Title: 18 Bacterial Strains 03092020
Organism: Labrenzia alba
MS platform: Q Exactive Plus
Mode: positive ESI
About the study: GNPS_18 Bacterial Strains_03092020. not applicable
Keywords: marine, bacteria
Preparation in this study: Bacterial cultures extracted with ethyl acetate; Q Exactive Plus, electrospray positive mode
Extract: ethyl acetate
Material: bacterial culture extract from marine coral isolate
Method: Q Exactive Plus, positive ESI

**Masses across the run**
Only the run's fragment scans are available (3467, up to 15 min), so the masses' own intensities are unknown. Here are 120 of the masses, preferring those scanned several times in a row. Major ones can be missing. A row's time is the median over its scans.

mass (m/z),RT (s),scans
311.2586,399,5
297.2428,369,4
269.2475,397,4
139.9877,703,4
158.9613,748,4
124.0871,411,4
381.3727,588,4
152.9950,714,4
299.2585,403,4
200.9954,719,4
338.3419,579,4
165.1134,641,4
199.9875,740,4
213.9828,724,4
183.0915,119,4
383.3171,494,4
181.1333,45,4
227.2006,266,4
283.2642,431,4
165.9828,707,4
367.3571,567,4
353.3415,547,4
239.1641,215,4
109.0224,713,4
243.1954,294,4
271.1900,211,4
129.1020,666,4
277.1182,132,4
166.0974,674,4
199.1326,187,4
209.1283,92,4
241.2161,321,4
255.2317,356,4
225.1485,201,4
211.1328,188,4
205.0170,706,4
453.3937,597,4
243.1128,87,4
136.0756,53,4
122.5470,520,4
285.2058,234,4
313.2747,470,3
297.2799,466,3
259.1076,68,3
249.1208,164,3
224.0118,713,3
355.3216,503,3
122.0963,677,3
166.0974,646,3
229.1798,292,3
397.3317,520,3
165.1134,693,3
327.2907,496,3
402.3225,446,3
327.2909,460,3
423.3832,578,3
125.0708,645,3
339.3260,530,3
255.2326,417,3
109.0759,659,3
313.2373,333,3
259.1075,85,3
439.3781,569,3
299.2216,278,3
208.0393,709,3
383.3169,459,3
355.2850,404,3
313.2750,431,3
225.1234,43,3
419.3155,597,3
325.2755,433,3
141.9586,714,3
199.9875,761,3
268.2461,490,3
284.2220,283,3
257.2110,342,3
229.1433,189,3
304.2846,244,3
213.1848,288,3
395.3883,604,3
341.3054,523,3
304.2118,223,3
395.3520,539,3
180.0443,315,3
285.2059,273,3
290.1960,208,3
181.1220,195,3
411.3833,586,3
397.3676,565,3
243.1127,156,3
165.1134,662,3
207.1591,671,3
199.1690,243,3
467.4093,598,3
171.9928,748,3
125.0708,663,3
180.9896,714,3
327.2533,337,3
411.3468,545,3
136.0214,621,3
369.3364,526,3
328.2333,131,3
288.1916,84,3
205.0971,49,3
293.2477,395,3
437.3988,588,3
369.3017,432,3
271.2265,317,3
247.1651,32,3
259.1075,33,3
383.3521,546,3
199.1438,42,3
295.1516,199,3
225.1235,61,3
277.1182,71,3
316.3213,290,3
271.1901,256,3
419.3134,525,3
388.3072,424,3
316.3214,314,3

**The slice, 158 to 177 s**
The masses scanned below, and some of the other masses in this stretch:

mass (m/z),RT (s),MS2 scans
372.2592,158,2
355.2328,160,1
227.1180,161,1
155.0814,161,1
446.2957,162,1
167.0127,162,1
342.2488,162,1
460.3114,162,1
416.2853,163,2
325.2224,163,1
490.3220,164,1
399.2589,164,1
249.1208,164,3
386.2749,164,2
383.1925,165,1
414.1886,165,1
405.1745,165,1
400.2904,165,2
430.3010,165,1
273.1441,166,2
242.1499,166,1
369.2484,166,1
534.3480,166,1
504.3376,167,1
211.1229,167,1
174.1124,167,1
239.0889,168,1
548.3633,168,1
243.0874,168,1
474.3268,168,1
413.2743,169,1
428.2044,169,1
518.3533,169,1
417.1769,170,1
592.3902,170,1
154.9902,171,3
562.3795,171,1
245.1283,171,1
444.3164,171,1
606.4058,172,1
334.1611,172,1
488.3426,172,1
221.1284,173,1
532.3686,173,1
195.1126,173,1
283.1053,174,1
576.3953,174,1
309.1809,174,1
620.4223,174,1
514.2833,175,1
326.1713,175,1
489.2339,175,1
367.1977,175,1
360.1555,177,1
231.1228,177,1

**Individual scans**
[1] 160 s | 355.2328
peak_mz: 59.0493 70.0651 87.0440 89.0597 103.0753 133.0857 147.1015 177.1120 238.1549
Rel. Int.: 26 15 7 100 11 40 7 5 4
Fragments with one fitting formula: 103.0753 C5H11O2+, 89.0597 C4H9O2+, 87.0440 C4H7O2+, 70.0651 C4H8N+, 59.0493 C3H7O+.

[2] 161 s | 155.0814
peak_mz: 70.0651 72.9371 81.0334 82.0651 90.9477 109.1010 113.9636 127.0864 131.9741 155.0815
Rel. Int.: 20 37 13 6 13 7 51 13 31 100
Composition C7H11N2O2+; not identified further.

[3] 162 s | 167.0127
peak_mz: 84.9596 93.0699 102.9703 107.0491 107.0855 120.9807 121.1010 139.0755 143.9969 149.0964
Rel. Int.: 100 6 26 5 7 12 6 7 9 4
Reads as inorganic or metal-containing ion.

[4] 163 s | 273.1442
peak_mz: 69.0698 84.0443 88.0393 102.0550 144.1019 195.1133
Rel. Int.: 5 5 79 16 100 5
Ion formula probably C12H21N2O5+. Class: Carboxylic acids and derivatives.
Assigned peaks: m/z 69.0698 C5H9+; m/z 84.0443 C4H6NO+; m/z 88.0393 C3H6NO2+; m/z 102.0550 C4H8NO2+; m/z 144.1019 C7H14NO2+; m/z 195.1133 C10H15N2O2+ loss of C2H6O3

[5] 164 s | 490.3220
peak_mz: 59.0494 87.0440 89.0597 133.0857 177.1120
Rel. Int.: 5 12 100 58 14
Likely COCCOCCOCCOCCOCCOCCOCCOCCOCCOCCO (C21H44O11, [M+NH4]+). Class: Organooxygen compounds.
Possible structures for C21H44O11 [M+NH4]+ (probability): COCCOCCOCCOCCOCCOCCOCCOCCOCCOCCO, p=72%; something else, p=28%
Assigned peaks: m/z 59.0494 C3H7O+; m/z 87.0440 C4H7O2+; m/z 89.0597 C4H9O2+; m/z 133.0857 C6H13O3+; m/z 177.1120 C8H17O4+

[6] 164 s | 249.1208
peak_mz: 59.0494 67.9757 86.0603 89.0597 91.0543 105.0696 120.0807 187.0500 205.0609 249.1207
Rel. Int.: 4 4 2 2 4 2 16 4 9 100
Ion C11H18N2NaO3+, likely [M+Na]+ of C11H18N2O3; structure open. A better scan would help confirm this.
Assigned peaks: m/z 59.0494 C3H7O+; m/z 86.0603 C4H8NO+; m/z 91.0543 C7H7+; m/z 105.0696 C8H9+; m/z 120.0807 C8H10N+; m/z 249.1207 precursor

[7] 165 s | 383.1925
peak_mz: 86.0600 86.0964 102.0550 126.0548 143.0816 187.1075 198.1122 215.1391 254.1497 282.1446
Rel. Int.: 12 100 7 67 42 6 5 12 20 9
Ion C17H27N4O6+, likely [M+H]+ of C17H26N4O6; structure open.
Assigned peaks: m/z 86.0600 C4H8NO+; m/z 86.0964 C5H12N+; m/z 102.0550 C4H8NO2+; m/z 126.0548 C6H8NO2+; m/z 143.0816 C6H11N2O2+; m/z 187.1075 C8H15N2O3+; m/z 198.1122 C10H16NO3+; m/z 215.1391 C10H19N2O3+; m/z 254.1497 C12H20N3O3+; m/z 282.1446 C13H20N3O4+

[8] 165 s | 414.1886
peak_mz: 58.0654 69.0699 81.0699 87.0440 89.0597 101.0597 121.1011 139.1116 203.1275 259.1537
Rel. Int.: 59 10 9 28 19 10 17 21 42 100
Tentative formulas, best first: C16H33NO9P+ 0.75; C21H29NNaO6+ 0.15. Under C16H33NO9P+: assigned product ions: 259.1537 C13H23O5+, 203.1275 C10H19O4+, 139.1116 C9H15O+, 121.1011 C9H13+, 101.0597 C5H9O2+, 89.0597 C4H9O2+, 87.0440 C4H7O2+, 81.0699 C6H9+, 69.0699 C5H9+, 58.0654 C3H8N+.

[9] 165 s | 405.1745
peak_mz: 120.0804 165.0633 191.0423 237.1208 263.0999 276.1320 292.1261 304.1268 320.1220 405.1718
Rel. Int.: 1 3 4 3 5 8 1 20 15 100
Appears at about the same time as scan 7, and together they fit one molecule, C17H26N4O6, as [M+H]+ there and [M+Na]+ here. From this scan alone: Losses from the precursor: C5H7NO3 to 276.1320. Fragments with one fitting formula: 120.0804 C8H10N+.

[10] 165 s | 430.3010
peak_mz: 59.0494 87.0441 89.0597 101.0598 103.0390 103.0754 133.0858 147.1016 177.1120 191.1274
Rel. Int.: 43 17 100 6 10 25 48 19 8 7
Ion C19H44NO9+, likely [M+NH4]+ of C19H40O9; structure open. Class: Organooxygen compounds.
Assigned peaks: m/z 59.0494 C3H7O+; m/z 87.0441 C4H7O2+; m/z 89.0597 C4H9O2+; m/z 101.0598 C5H9O2+; m/z 103.0390 C4H7O3+; m/z 103.0754 C5H11O2+; m/z 133.0858 C6H13O3+; m/z 147.1016 C7H15O3+; m/z 177.1120 C8H17O4+; m/z 191.1274 C9H19O4+

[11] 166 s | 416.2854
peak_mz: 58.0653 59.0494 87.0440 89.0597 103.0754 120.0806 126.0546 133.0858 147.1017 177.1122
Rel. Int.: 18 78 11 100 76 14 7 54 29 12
Ion C18H42NO9+, likely [M+NH4]+ of C18H38O9; structure open.
Possible structures for C18H38O9 [M+NH4]+ (probability): CC(O)COC(C)COCCOCCOCCOCCOCCOCCO (in silico), p=13%; COCCOCCOCCOCCOCCOCCOCCOCCCO, p=5%; COCCOCCOCCOCCOCCOCCOCCOCCOC, p=5%; CC(CO)OCC(C)OCCOCCOCCOCCOCCOCCO (in silico), p=3%; something else, p=74%
Assigned peaks: m/z 59.0494 C3H7O+; m/z 87.0440 C4H7O2+; m/z 89.0597 C4H9O2+; m/z 103.0754 C5H11O2+; m/z 133.0858 C6H13O3+; m/z 147.1017 C7H15O3+; m/z 177.1122 C8H17O4+

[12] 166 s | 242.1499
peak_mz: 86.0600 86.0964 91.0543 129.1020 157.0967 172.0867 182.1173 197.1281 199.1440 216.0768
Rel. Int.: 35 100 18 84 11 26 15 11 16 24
Ion formula probably C11H20N3O3+.
Assigned peaks: m/z 86.0600 C4H8NO+; m/z 86.0964 C5H12N+; m/z 91.0543 C7H7+; m/z 129.1020 C6H13N2O+; m/z 157.0967 C7H13N2O2+ loss of C4H7NO; m/z 172.0867 C10H10N3+; m/z 182.1173 C10H16NO2+ loss of CH4N2O; m/z 197.1281 C10H17N2O2+ loss of CH3NO; m/z 199.1440 C10H19N2O2+ loss of HNCO

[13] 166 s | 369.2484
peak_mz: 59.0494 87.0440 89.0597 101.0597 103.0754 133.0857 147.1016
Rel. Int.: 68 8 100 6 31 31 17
Ion C17H37O8+, likely [M+H]+ of C17H36O8; structure open.
Assigned peaks: m/z 59.0494 C3H7O+; m/z 87.0440 C4H7O2+; m/z 89.0597 C4H9O2+; m/z 101.0597 C5H9O2+; m/z 103.0754 C5H11O2+; m/z 133.0857 C6H13O3+; m/z 147.1016 C7H15O3+

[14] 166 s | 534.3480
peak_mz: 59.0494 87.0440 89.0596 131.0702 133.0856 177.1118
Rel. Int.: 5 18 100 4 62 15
Ion C23H52NO12+, likely [M+NH4]+ of C23H48O12; structure open. Class: Organooxygen compounds.
Assigned peaks: m/z 59.0494 C3H7O+; m/z 87.0440 C4H7O2+; m/z 89.0596 C4H9O2+; m/z 131.0702 C6H11O3+; m/z 133.0856 C6H13O3+; m/z 177.1118 C8H17O4+

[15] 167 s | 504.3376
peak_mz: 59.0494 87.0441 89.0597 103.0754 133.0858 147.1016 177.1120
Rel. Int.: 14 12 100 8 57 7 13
Ion C22H50NO11+, likely [M+NH4]+ of C22H46O11; structure open. Class: Organooxygen compounds.
Possible structures for C22H46O11 [M+NH4]+ (probability): CC(O)COC(C)COCCOCCOCCOCCOCCOCCOCCOCCO (in silico), p=8%; COCCOCCOCCOCCOCCOCCOCCOCCOCCOCCOC, p=8%; COCCOCCOCCOCCOCCOCCOCCOCCOCCOCCCO, p=3%; something else, p=81%
Assigned peaks: m/z 59.0494 C3H7O+; m/z 87.0441 C4H7O2+; m/z 89.0597 C4H9O2+; m/z 103.0754 C5H11O2+; m/z 133.0858 C6H13O3+; m/z 147.1016 C7H15O3+; m/z 177.1120 C8H17O4+

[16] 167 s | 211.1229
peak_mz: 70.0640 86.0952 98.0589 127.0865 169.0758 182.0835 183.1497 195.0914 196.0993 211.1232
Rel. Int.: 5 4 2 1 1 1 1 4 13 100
Composition C14H15N2+; not identified further.
Possible structures for C14H14N2 [M+H]+ (probability): 1-propan-2-yl-9H-pyrido[3,4-b]indole, CC(C)c1nccc2c1[nH]c1ccccc12, p=13%; something else, p=87%
Assigned peaks: m/z 169.0758 C11H9N2+ loss of C3H6; m/z 195.0914 C13H11N2+ loss of CH4; m/z 196.0993 C13H12N2+•; m/z 211.1232 precursor

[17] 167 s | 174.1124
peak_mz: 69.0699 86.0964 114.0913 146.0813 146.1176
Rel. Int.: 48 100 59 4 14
Ion C8H16NO3+, likely [M+H]+ of C8H15NO3; structure open. Class: Carboxylic acids and derivatives.
Assigned peaks: m/z 69.0699 C5H9+; m/z 86.0964 C5H12N+ loss of C3H4O3; m/z 114.0913 C6H12NO+ loss of C2H4O2; m/z 146.0813 C6H12NO3+ loss of C2H4; m/z 146.1176 C7H16NO2+ loss of CO

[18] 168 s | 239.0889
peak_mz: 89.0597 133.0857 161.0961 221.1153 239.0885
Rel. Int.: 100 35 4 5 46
Ion C10H16NaO5+, likely [M+Na]+ of C10H16O5; structure open.
Assigned peaks: m/z 89.0597 C4H9O2+; m/z 133.0857 C6H13O3+; m/z 239.0885 precursor

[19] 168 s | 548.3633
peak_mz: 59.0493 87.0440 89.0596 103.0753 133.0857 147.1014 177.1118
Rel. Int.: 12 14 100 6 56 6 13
Ion C24H54NO12+, likely [M+NH4]+ of C24H50O12; structure open. Class: Organooxygen compounds.
Possible structures for C24H50O12 [M+NH4]+ (probability): CCOCCOCCOCCOCCOCCOCCOCCOCCOCCOCCOCCO (in silico), p=13%; something else, p=87%
Assigned peaks: m/z 59.0493 C3H7O+; m/z 87.0440 C4H7O2+; m/z 89.0596 C4H9O2+; m/z 103.0753 C5H11O2+; m/z 133.0857 C6H13O3+; m/z 147.1014 C7H15O3+; m/z 177.1118 C8H17O4+

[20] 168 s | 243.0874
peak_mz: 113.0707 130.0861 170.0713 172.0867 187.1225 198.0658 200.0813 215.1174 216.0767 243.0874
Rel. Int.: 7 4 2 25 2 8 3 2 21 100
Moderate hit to lumichrome, Cc1cc2nc3nc(O)nc(O)c3nc2cc1C; C12H10N4O2 as [M+H]+. The formula is firmer than the structure.
Assigned peaks: m/z 170.0713 C10H8N3+ loss of C2H3NO2; m/z 172.0867 C10H10N3+ loss of C2HNO2; m/z 198.0658 C11H8N3O+ loss of CH3NO; m/z 200.0813 C11H10N3O+ loss of HNCO; m/z 216.0767 C11H10N3O2+ loss of HCN; m/z 243.0874 precursor

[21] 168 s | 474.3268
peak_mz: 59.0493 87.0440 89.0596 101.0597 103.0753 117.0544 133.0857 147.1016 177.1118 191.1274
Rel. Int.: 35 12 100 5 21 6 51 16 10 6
Ion C21H48NO10+, likely [M+NH4]+ of C21H44O10; structure open.
Possible structures for C21H44O10 [M+NH4]+ (probability): CCOCCOCCOCCOCCOCCOCCOCCOCCOCCOC, p=12%; something else, p=88%
Assigned peaks: m/z 59.0493 C3H7O+; m/z 87.0440 C4H7O2+; m/z 89.0596 C4H9O2+; m/z 101.0597 C5H9O2+; m/z 103.0753 C5H11O2+; m/z 117.0544 C5H9O3+; m/z 133.0857 C6H13O3+; m/z 147.1016 C7H15O3+; m/z 177.1118 C8H17O4+; m/z 191.1274 C9H19O4+

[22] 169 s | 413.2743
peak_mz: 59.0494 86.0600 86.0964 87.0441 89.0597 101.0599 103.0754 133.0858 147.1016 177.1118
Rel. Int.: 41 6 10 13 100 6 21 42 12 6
Elutes with scan 10, and together they fit one molecule, C19H40O9, as [M+NH4]+ there and [M+H]+ here. That would make the ion C19H41O9+.
Assigned peaks: m/z 59.0494 C3H7O+; m/z 87.0441 C4H7O2+; m/z 89.0597 C4H9O2+; m/z 101.0599 C5H9O2+; m/z 103.0754 C5H11O2+; m/z 133.0858 C6H13O3+; m/z 147.1016 C7H15O3+; m/z 177.1118 C8H17O4+

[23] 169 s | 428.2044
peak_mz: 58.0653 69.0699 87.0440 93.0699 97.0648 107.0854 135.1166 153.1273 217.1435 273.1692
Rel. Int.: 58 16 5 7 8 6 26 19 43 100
Tentative formulas, best first: C17H35NO9P+ 0.81; C22H31NNaO6+ 0.15. Under C17H35NO9P+: assigned product ions: 273.1692 C14H25O5+, 217.1435 C11H21O4+, 153.1273 C10H17O+, 135.1166 C10H15+, 107.0854 C8H11+, 97.0648 C6H9O+, 93.0699 C7H9+, 87.0440 C4H7O2+, 69.0699 C5H9+, 58.0653 C3H8N+.

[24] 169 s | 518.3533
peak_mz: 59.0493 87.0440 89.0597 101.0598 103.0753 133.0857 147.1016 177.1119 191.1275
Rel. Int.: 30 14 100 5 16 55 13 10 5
Ion C23H52NO11+, likely [M+NH4]+ of C23H48O11; structure open. Class: Organooxygen compounds.
Assigned peaks: m/z 59.0493 C3H7O+; m/z 87.0440 C4H7O2+; m/z 89.0597 C4H9O2+; m/z 101.0598 C5H9O2+; m/z 103.0753 C5H11O2+; m/z 133.0857 C6H13O3+; m/z 147.1016 C7H15O3+; m/z 177.1119 C8H17O4+; m/z 191.1275 C9H19O4+

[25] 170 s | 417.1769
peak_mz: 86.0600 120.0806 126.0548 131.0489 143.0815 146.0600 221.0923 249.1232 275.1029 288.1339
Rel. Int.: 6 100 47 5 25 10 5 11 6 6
Ion formula probably C20H25N4O6+.
Assigned peaks: m/z 86.0600 C4H8NO+; m/z 120.0806 C8H10N+; m/z 126.0548 C6H8NO2+; m/z 131.0489 C9H7O+; m/z 143.0815 C6H11N2O2+; m/z 146.0600 C9H8NO+; m/z 221.0923 C11H13N2O3+; m/z 249.1232 C13H17N2O3+; m/z 275.1029 C14H15N2O4+; m/z 288.1339 C15H18N3O3+

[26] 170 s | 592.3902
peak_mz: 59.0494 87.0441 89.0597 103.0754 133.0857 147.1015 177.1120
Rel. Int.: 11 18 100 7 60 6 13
Ion C26H58NO13+, likely [M+NH4]+ of C26H54O13; structure open. Class: Organooxygen compounds.
Possible structures for C26H54O13 [M+NH4]+ (probability): CCOCCOCCOCCOCCOCCOCCOCCOCCOCCOCCOCCOCCO, p=16%; OCCOCCOCCOCCOCCOCCCCOCCOCCOCCOCCOCCOCCO, p=9%; something else, p=75%
Assigned peaks: m/z 59.0494 C3H7O+; m/z 87.0441 C4H7O2+; m/z 89.0597 C4H9O2+; m/z 103.0754 C5H11O2+; m/z 133.0857 C6H13O3+; m/z 147.1015 C7H15O3+; m/z 177.1120 C8H17O4+

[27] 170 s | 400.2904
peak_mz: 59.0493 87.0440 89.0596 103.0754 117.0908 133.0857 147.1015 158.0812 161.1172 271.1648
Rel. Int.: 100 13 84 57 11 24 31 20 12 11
Composition C18H42NO8+; not identified further. Class: Organooxygen compounds.
Assigned peaks: m/z 59.0493 C3H7O+; m/z 87.0440 C4H7O2+; m/z 89.0596 C4H9O2+; m/z 103.0754 C5H11O2+; m/z 117.0908 C6H13O2+; m/z 133.0857 C6H13O3+; m/z 147.1015 C7H15O3+; m/z 158.0812 C7H12NO3+; m/z 161.1172 C8H17O3+

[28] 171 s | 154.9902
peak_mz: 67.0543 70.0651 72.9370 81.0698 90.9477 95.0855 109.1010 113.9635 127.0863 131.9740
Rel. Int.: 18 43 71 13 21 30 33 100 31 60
Reads as iron adduct ion (FeC4H7N2O+).

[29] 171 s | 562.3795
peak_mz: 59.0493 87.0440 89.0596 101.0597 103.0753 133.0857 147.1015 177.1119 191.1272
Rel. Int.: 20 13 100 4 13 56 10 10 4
Ion C25H56NO12+, likely [M+NH4]+ of C25H52O12; structure open. Class: Organooxygen compounds.
Possible structures for C25H52O12 [M+NH4]+ (probability): CC(C)OCCOCCOCCOCCOCCOCCOCCOCCOCCOCCOCCO, p=6%; CCOCCOCCOCCOCCOCCOCCOCCOCCOCCOCCOCCOC, p=5%; CC(COCCOCCOCCOCCOCCO)OCC(C)OCC(C)OCCOCCOCCO (in silico), p=4%; something else, p=85%
Assigned peaks: m/z 59.0493 C3H7O+; m/z 87.0440 C4H7O2+; m/z 89.0596 C4H9O2+; m/z 101.0597 C5H9O2+; m/z 103.0753 C5H11O2+; m/z 133.0857 C6H13O3+; m/z 147.1015 C7H15O3+; m/z 177.1119 C8H17O4+; m/z 191.1272 C9H19O4+

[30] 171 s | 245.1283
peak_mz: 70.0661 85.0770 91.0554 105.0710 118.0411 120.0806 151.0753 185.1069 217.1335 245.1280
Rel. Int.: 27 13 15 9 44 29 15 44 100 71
Ion C14H17N2O2+, likely [M+H]+ of C14H16N2O2; structure open.
Possible structures for C14H16N2O2 [M+H]+ (probability): cyclo(L-Phe-D-Pro), O=C1NC(Cc2ccccc2)C(=O)N2CCCC12, p=19%; something else, p=81%
Assigned peaks: m/z 70.0661 C4H8N+; m/z 85.0770 C4H9N2+; m/z 118.0411 C8H6O+•; m/z 120.0806 C8H10N+; m/z 151.0753 C9H11O2+ loss of C5H6N2; m/z 185.1069 C12H13N2+ loss of C2H4O2; m/z 217.1335 C13H17N2O+ loss of CO; m/z 245.1280 precursor

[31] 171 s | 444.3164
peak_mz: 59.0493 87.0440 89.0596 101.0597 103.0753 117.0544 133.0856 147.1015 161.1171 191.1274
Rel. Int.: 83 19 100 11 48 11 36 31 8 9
Ion C20H46NO9+, likely [M+NH4]+ of C20H42O9; structure open.
Assigned peaks: m/z 59.0493 C3H7O+; m/z 87.0440 C4H7O2+; m/z 89.0596 C4H9O2+; m/z 101.0597 C5H9O2+; m/z 103.0753 C5H11O2+; m/z 117.0544 C5H9O3+; m/z 133.0856 C6H13O3+; m/z 147.1015 C7H15O3+; m/z 161.1171 C8H17O3+; m/z 191.1274 C9H19O4+

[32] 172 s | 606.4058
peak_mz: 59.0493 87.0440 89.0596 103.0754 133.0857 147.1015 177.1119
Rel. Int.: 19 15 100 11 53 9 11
Ion C27H60NO13+, likely [M+NH4]+ of C27H56O13; structure open. Class: Organooxygen compounds.
Assigned peaks: m/z 59.0493 C3H7O+; m/z 87.0440 C4H7O2+; m/z 89.0596 C4H9O2+; m/z 103.0754 C5H11O2+; m/z 133.0857 C6H13O3+; m/z 147.1015 C7H15O3+; m/z 177.1119 C8H17O4+

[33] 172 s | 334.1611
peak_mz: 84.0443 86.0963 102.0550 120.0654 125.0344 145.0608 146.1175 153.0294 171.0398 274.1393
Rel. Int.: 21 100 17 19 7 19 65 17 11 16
Ion C13H24N3O7+, likely [M+H]+ of C13H23N3O7; structure open.
Assigned peaks: m/z 84.0443 C4H6NO+; m/z 86.0963 C5H12N+; m/z 102.0550 C4H8NO2+; m/z 120.0654 C4H10NO3+; m/z 125.0344 C5H5N2O2+; m/z 145.0608 C5H9N2O3+; m/z 146.1175 C7H16NO2+; m/z 153.0294 C6H5N2O3+; m/z 171.0398 C6H7N2O4+; m/z 274.1393 C11H20N3O5+ loss of C2H4O2

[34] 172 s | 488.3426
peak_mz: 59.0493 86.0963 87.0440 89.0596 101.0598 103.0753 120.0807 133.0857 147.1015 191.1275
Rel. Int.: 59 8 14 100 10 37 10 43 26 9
Ion C22H50NO10+, likely [M+NH4]+ of C22H46O10; structure open. Class: Organooxygen compounds.
Possible structures for C22H46O10 [M+NH4]+ (probability): CCCOCCOCCOCCOCCOCCOCCOCCOCCOCCOC, p=28%; COCCOCCOCCOCCOCCOCCOCCOCCOCCOC(C)C, p=11%; something else, p=61%
Assigned peaks: m/z 59.0493 C3H7O+; m/z 87.0440 C4H7O2+; m/z 89.0596 C4H9O2+; m/z 101.0598 C5H9O2+; m/z 103.0753 C5H11O2+; m/z 133.0857 C6H13O3+; m/z 147.1015 C7H15O3+; m/z 191.1275 C9H19O4+

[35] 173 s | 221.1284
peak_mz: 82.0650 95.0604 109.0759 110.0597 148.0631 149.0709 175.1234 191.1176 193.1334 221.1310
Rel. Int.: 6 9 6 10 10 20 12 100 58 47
Ion C12H17N2O2+, likely [M+H]+ of C12H16N2O2; structure open.
Assigned peaks: m/z 82.0650 C5H8N+; m/z 95.0604 C5H7N2+; m/z 109.0759 C6H9N2+; m/z 110.0597 C6H8NO+; m/z 149.0709 C8H9N2O+ loss of C4H8O; m/z 175.1234 C11H15N2+ loss of CH2O2; m/z 191.1176 C11H15N2O+ loss of CH2O; m/z 193.1334 C11H17N2O+ loss of CO; m/z 221.1310 precursor

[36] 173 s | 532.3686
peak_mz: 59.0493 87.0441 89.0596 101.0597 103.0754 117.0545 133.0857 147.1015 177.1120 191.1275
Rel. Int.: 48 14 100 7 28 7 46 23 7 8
Ion C24H54NO11+, likely [M+NH4]+ of C24H50O11; structure open. Class: Organooxygen compounds.
Possible structures for C24H50O11 [M+NH4]+ (probability): COCCOCCOCCOCCOCCOCCOCCOCCOCCOCCOC(C)C, p=17%; something else, p=83%
Assigned peaks: m/z 59.0493 C3H7O+; m/z 87.0441 C4H7O2+; m/z 89.0596 C4H9O2+; m/z 101.0597 C5H9O2+; m/z 103.0754 C5H11O2+; m/z 117.0545 C5H9O3+; m/z 133.0857 C6H13O3+; m/z 147.1015 C7H15O3+; m/z 177.1120 C8H17O4+; m/z 191.1275 C9H19O4+

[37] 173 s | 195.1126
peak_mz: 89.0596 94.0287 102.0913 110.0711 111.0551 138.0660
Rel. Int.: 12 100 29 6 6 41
Ion formula probably C10H15N2O2+. Another ion of the same compound would help confirm this.
Assigned peaks: m/z 94.0287 C5H4NO+; m/z 102.0913 C5H12NO+ loss of C5H3NO; m/z 111.0551 C5H7N2O+ loss of C5H8O

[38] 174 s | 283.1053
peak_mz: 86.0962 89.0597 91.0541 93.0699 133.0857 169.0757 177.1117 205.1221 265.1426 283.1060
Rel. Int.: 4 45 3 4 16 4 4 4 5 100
Ion C14H16N2NaO3+, likely [M+Na]+ of C14H16N2O3; structure open.
Possible structures for C14H16N2O3 [M+Na]+ (probability): cyclo(tyrosyl-prolyl), O=C1NC(Cc2ccc(O)cc2)C(=O)N2CCCC12, p=11%; something else, p=89%
Assigned peaks: m/z 86.0962 C5H12N+; m/z 91.0541 C7H7+; m/z 93.0699 C7H9+; m/z 169.0757 C11H9N2+; m/z 283.1060 precursor

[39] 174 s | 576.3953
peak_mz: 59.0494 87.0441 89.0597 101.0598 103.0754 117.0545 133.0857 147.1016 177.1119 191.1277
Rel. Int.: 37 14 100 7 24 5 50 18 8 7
Ion C26H58NO12+, likely [M+NH4]+ of C26H54O12; structure open. Class: Organooxygen compounds.
Possible structures for C26H54O12 [M+NH4]+ (probability): COCCOCCOCCOCCOCCOCCOCCOCCOCCOCCOCCOC(C)C, p=21%; CCCOCCOCCOCCOCCOCCOCCOCCOCCOCCOCCOCCOC, p=9%; CCCOCCOCCOCCOCC(COCCOCCOCCOC)OCCOCCOCCOC, p=4%; something else, p=66%
Assigned peaks: m/z 59.0494 C3H7O+; m/z 87.0441 C4H7O2+; m/z 89.0597 C4H9O2+; m/z 101.0598 C5H9O2+; m/z 103.0754 C5H11O2+; m/z 117.0545 C5H9O3+; m/z 133.0857 C6H13O3+; m/z 147.1016 C7H15O3+; m/z 177.1119 C8H17O4+; m/z 191.1277 C9H19O4+

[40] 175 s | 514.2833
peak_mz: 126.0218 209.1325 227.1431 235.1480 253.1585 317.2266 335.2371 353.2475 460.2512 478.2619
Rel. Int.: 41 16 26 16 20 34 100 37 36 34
Tentatively 7-oxo-taurodeoxycholate, CC(CCC(=O)NCCS(=O)(=O)O)C1CCC2C3C(=O)CC4CC(O)CCC4(C)C3CC(O)C12C (C26H43NO7S, [M+H]+). Class: Steroids and steroid derivatives.
Possible structures for C26H43NO7S [M+H]+ (probability): 7-oxo-taurodeoxycholate, CC(CCC(=O)NCCS(=O)(=O)O)C1CCC2C3C(=O)CC4CC(O)CCC4(C)C3CC(O)C12C, p=54%; something else, p=46%
Assigned peaks: m/z 126.0218 C2H8NO3S+; m/z 209.1325 C16H17+; m/z 227.1431 C16H19O+; m/z 235.1480 C18H19+; m/z 253.1585 C18H21O+; m/z 317.2266 C24H29+; m/z 335.2371 C24H31O+; m/z 353.2475 C24H33O2+; m/z 460.2512 C26H38NO4S+ loss of 3 H2O; m/z 478.2619 C26H40NO5S+ loss of 2 H2O

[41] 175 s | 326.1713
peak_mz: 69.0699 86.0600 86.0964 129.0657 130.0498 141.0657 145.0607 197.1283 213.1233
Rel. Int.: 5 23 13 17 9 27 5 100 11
Ion formula probably C15H24N3O5+. Class: Carboxylic acids and derivatives.
Assigned peaks: m/z 69.0699 C5H9+; m/z 86.0600 C4H8NO+; m/z 86.0964 C5H12N+; m/z 129.0657 C5H9N2O2+; m/z 130.0498 C5H8NO3+; m/z 141.0657 C6H9N2O2+; m/z 145.0607 C5H9N2O3+; m/z 197.1283 C10H17N2O2+; m/z 213.1233 C10H17N2O3+

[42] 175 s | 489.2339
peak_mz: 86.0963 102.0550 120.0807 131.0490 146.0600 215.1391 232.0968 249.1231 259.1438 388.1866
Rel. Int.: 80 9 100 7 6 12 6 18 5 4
Ion formula probably C24H33N4O7+.
Assigned peaks: m/z 86.0963 C5H12N+; m/z 102.0550 C4H8NO2+; m/z 120.0807 C8H10N+; m/z 131.0490 C9H7O+; m/z 146.0600 C9H8NO+; m/z 215.1391 C10H19N2O3+; m/z 232.0968 C13H14NO3+; m/z 249.1231 C13H17N2O3+; m/z 259.1438 C15H19N2O2+; m/z 388.1866 C20H26N3O5+

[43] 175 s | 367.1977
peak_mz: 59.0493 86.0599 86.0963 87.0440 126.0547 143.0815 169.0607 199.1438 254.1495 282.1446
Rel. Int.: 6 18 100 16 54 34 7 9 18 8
Ion formula probably C17H27N4O5+.
Assigned peaks: m/z 59.0493 C3H7O+; m/z 86.0599 C4H8NO+; m/z 86.0963 C5H12N+; m/z 87.0440 C4H7O2+; m/z 126.0547 C6H8NO2+; m/z 143.0815 C6H11N2O2+; m/z 169.0607 C7H9N2O3+; m/z 199.1438 C10H19N2O2+; m/z 254.1495 C12H20N3O3+; m/z 282.1446 C13H20N3O4+ loss of C4H7NO

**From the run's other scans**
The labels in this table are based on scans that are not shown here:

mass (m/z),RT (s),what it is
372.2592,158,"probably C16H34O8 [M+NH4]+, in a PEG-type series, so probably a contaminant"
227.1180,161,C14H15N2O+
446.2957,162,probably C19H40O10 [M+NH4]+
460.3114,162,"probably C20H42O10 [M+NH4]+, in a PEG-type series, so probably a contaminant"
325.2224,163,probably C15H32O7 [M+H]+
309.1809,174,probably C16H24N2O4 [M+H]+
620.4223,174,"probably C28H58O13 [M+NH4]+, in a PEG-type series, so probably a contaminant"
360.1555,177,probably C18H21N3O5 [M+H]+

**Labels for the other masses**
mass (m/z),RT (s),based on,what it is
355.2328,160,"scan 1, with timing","probably [M+H]+ of the molecule that gives 372.2592 (C16H34O8), in a PEG-type series, so probably a contaminant"
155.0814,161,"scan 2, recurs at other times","probably C7H11N2O2+ (perhaps background, or a peak's tail)"
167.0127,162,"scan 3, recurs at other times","probably an inorganic or metal-containing ion (perhaps background, or a peak's tail)"
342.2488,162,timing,probably [M+NH4]+ of the molecule that gives 325.2224 (C15H32O7)
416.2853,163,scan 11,"probably C18H38O9 [M+NH4]+, in a PEG-type series, so probably a contaminant"
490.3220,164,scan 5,"likely COCCOCCOCCOCCOCCOCCOCCOCCOCCOCCO, C21H44O11 [M+NH4]+, usually a lab contaminant"
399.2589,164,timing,"probably [M+H]+ of the molecule that gives 416.2853 (C18H38O9), in a PEG-type series, so probably a contaminant"
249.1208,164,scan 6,probably C11H18N2O3 [M+Na]+
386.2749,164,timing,probably [M+NH4]+ of the molecule that gives 369.2484 (C17H36O8)
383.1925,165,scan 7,probably C17H26N4O6 [M+H]+
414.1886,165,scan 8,unknown
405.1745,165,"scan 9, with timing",probably [M+Na]+ of the molecule that gives 383.1925 (C17H26N4O6)
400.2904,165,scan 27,"C18H42NO8+, in a PEG-type series, so probably a contaminant"
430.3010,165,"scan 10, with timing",probably [M+NH4]+ of the molecule that gives 413.2743 (C19H40O9)
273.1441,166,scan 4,tentatively C12H21N2O5+
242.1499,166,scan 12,tentatively C11H20N3O3+
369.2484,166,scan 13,probably C17H36O8 [M+H]+
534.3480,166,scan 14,probably C23H48O12 [M+NH4]+
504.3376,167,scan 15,"probably C22H46O11 [M+NH4]+, in a PEG-type series, so probably a contaminant"
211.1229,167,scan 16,C14H15N2+
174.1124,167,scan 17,probably C8H15NO3 [M+H]+
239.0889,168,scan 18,probably C10H16O5 [M+Na]+
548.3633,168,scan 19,"probably C24H50O12 [M+NH4]+, in a PEG-type series, so probably a contaminant"
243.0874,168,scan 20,"tentatively lumichrome or an isomer, C12H10N4O2 [M+H]+"
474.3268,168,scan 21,"probably C21H44O10 [M+NH4]+, in a PEG-type series, so probably a contaminant"
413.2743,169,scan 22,probably C19H40O9 [M+H]+
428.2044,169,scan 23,unknown
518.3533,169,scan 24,"probably C23H48O11 [M+NH4]+, in a PEG-type series, so probably a contaminant"
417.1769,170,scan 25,tentatively C20H25N4O6+
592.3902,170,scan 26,"probably C26H54O13 [M+NH4]+, in a PEG-type series, so probably a contaminant"
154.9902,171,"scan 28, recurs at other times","probably an iron adduct ion (perhaps background, or a peak's tail)"
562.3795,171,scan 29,"probably C25H52O12 [M+NH4]+, in a PEG-type series, so probably a contaminant"
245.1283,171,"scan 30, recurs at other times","probably C14H16N2O2 [M+H]+ (perhaps background, or a peak's tail)"
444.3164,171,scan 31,"probably C20H42O9 [M+NH4]+, in a PEG-type series, so probably a contaminant"
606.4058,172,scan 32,"probably C27H56O13 [M+NH4]+, in a PEG-type series, so probably a contaminant"
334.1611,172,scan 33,probably C13H23N3O7 [M+H]+
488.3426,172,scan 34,"probably C22H46O10 [M+NH4]+, in a PEG-type series, so probably a contaminant"
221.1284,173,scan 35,probably C12H16N2O2 [M+H]+
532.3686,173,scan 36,"probably C24H50O11 [M+NH4]+, in a PEG-type series, so probably a contaminant"
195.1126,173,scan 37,tentatively C10H15N2O2+
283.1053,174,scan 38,probably C14H16N2O3 [M+Na]+
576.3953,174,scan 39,"probably C26H54O12 [M+NH4]+, in a PEG-type series, so probably a contaminant"
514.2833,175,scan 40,"tentatively 7-oxo-taurodeoxycholate, C26H43NO7S [M+H]+"
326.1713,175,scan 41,tentatively C15H24N3O5+
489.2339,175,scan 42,tentatively C24H33N4O7+
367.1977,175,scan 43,tentatively C17H27N4O5+
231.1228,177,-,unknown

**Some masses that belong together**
- At 158 s, 2 masses probably come from one molecule, C16H34O8, in a PEG-type series, so probably a contaminant: 372.2592 [M+NH4]+ and 355.2328 [M+H]+.
- At 163 s, 2 masses probably come from one molecule, C18H38O9, in a PEG-type series, so probably a contaminant: 416.2853 [M+NH4]+ and 399.2589 [M+H]+.
- At 163 s, 2 masses probably come from one molecule, C15H32O7: 325.2224 [M+H]+ and 342.2488 [M+NH4]+.
- At 165 s, 2 masses probably come from one molecule, C17H26N4O6: 383.1925 [M+H]+ and 405.1745 [M+Na]+.
- At 166 s, 2 masses probably come from one molecule, C17H36O8: 369.2484 [M+H]+ and 386.2749 [M+NH4]+.
- At 169 s, 2 masses probably come from one molecule, C19H40O9: 413.2743 [M+H]+ and 430.3010 [M+NH4]+.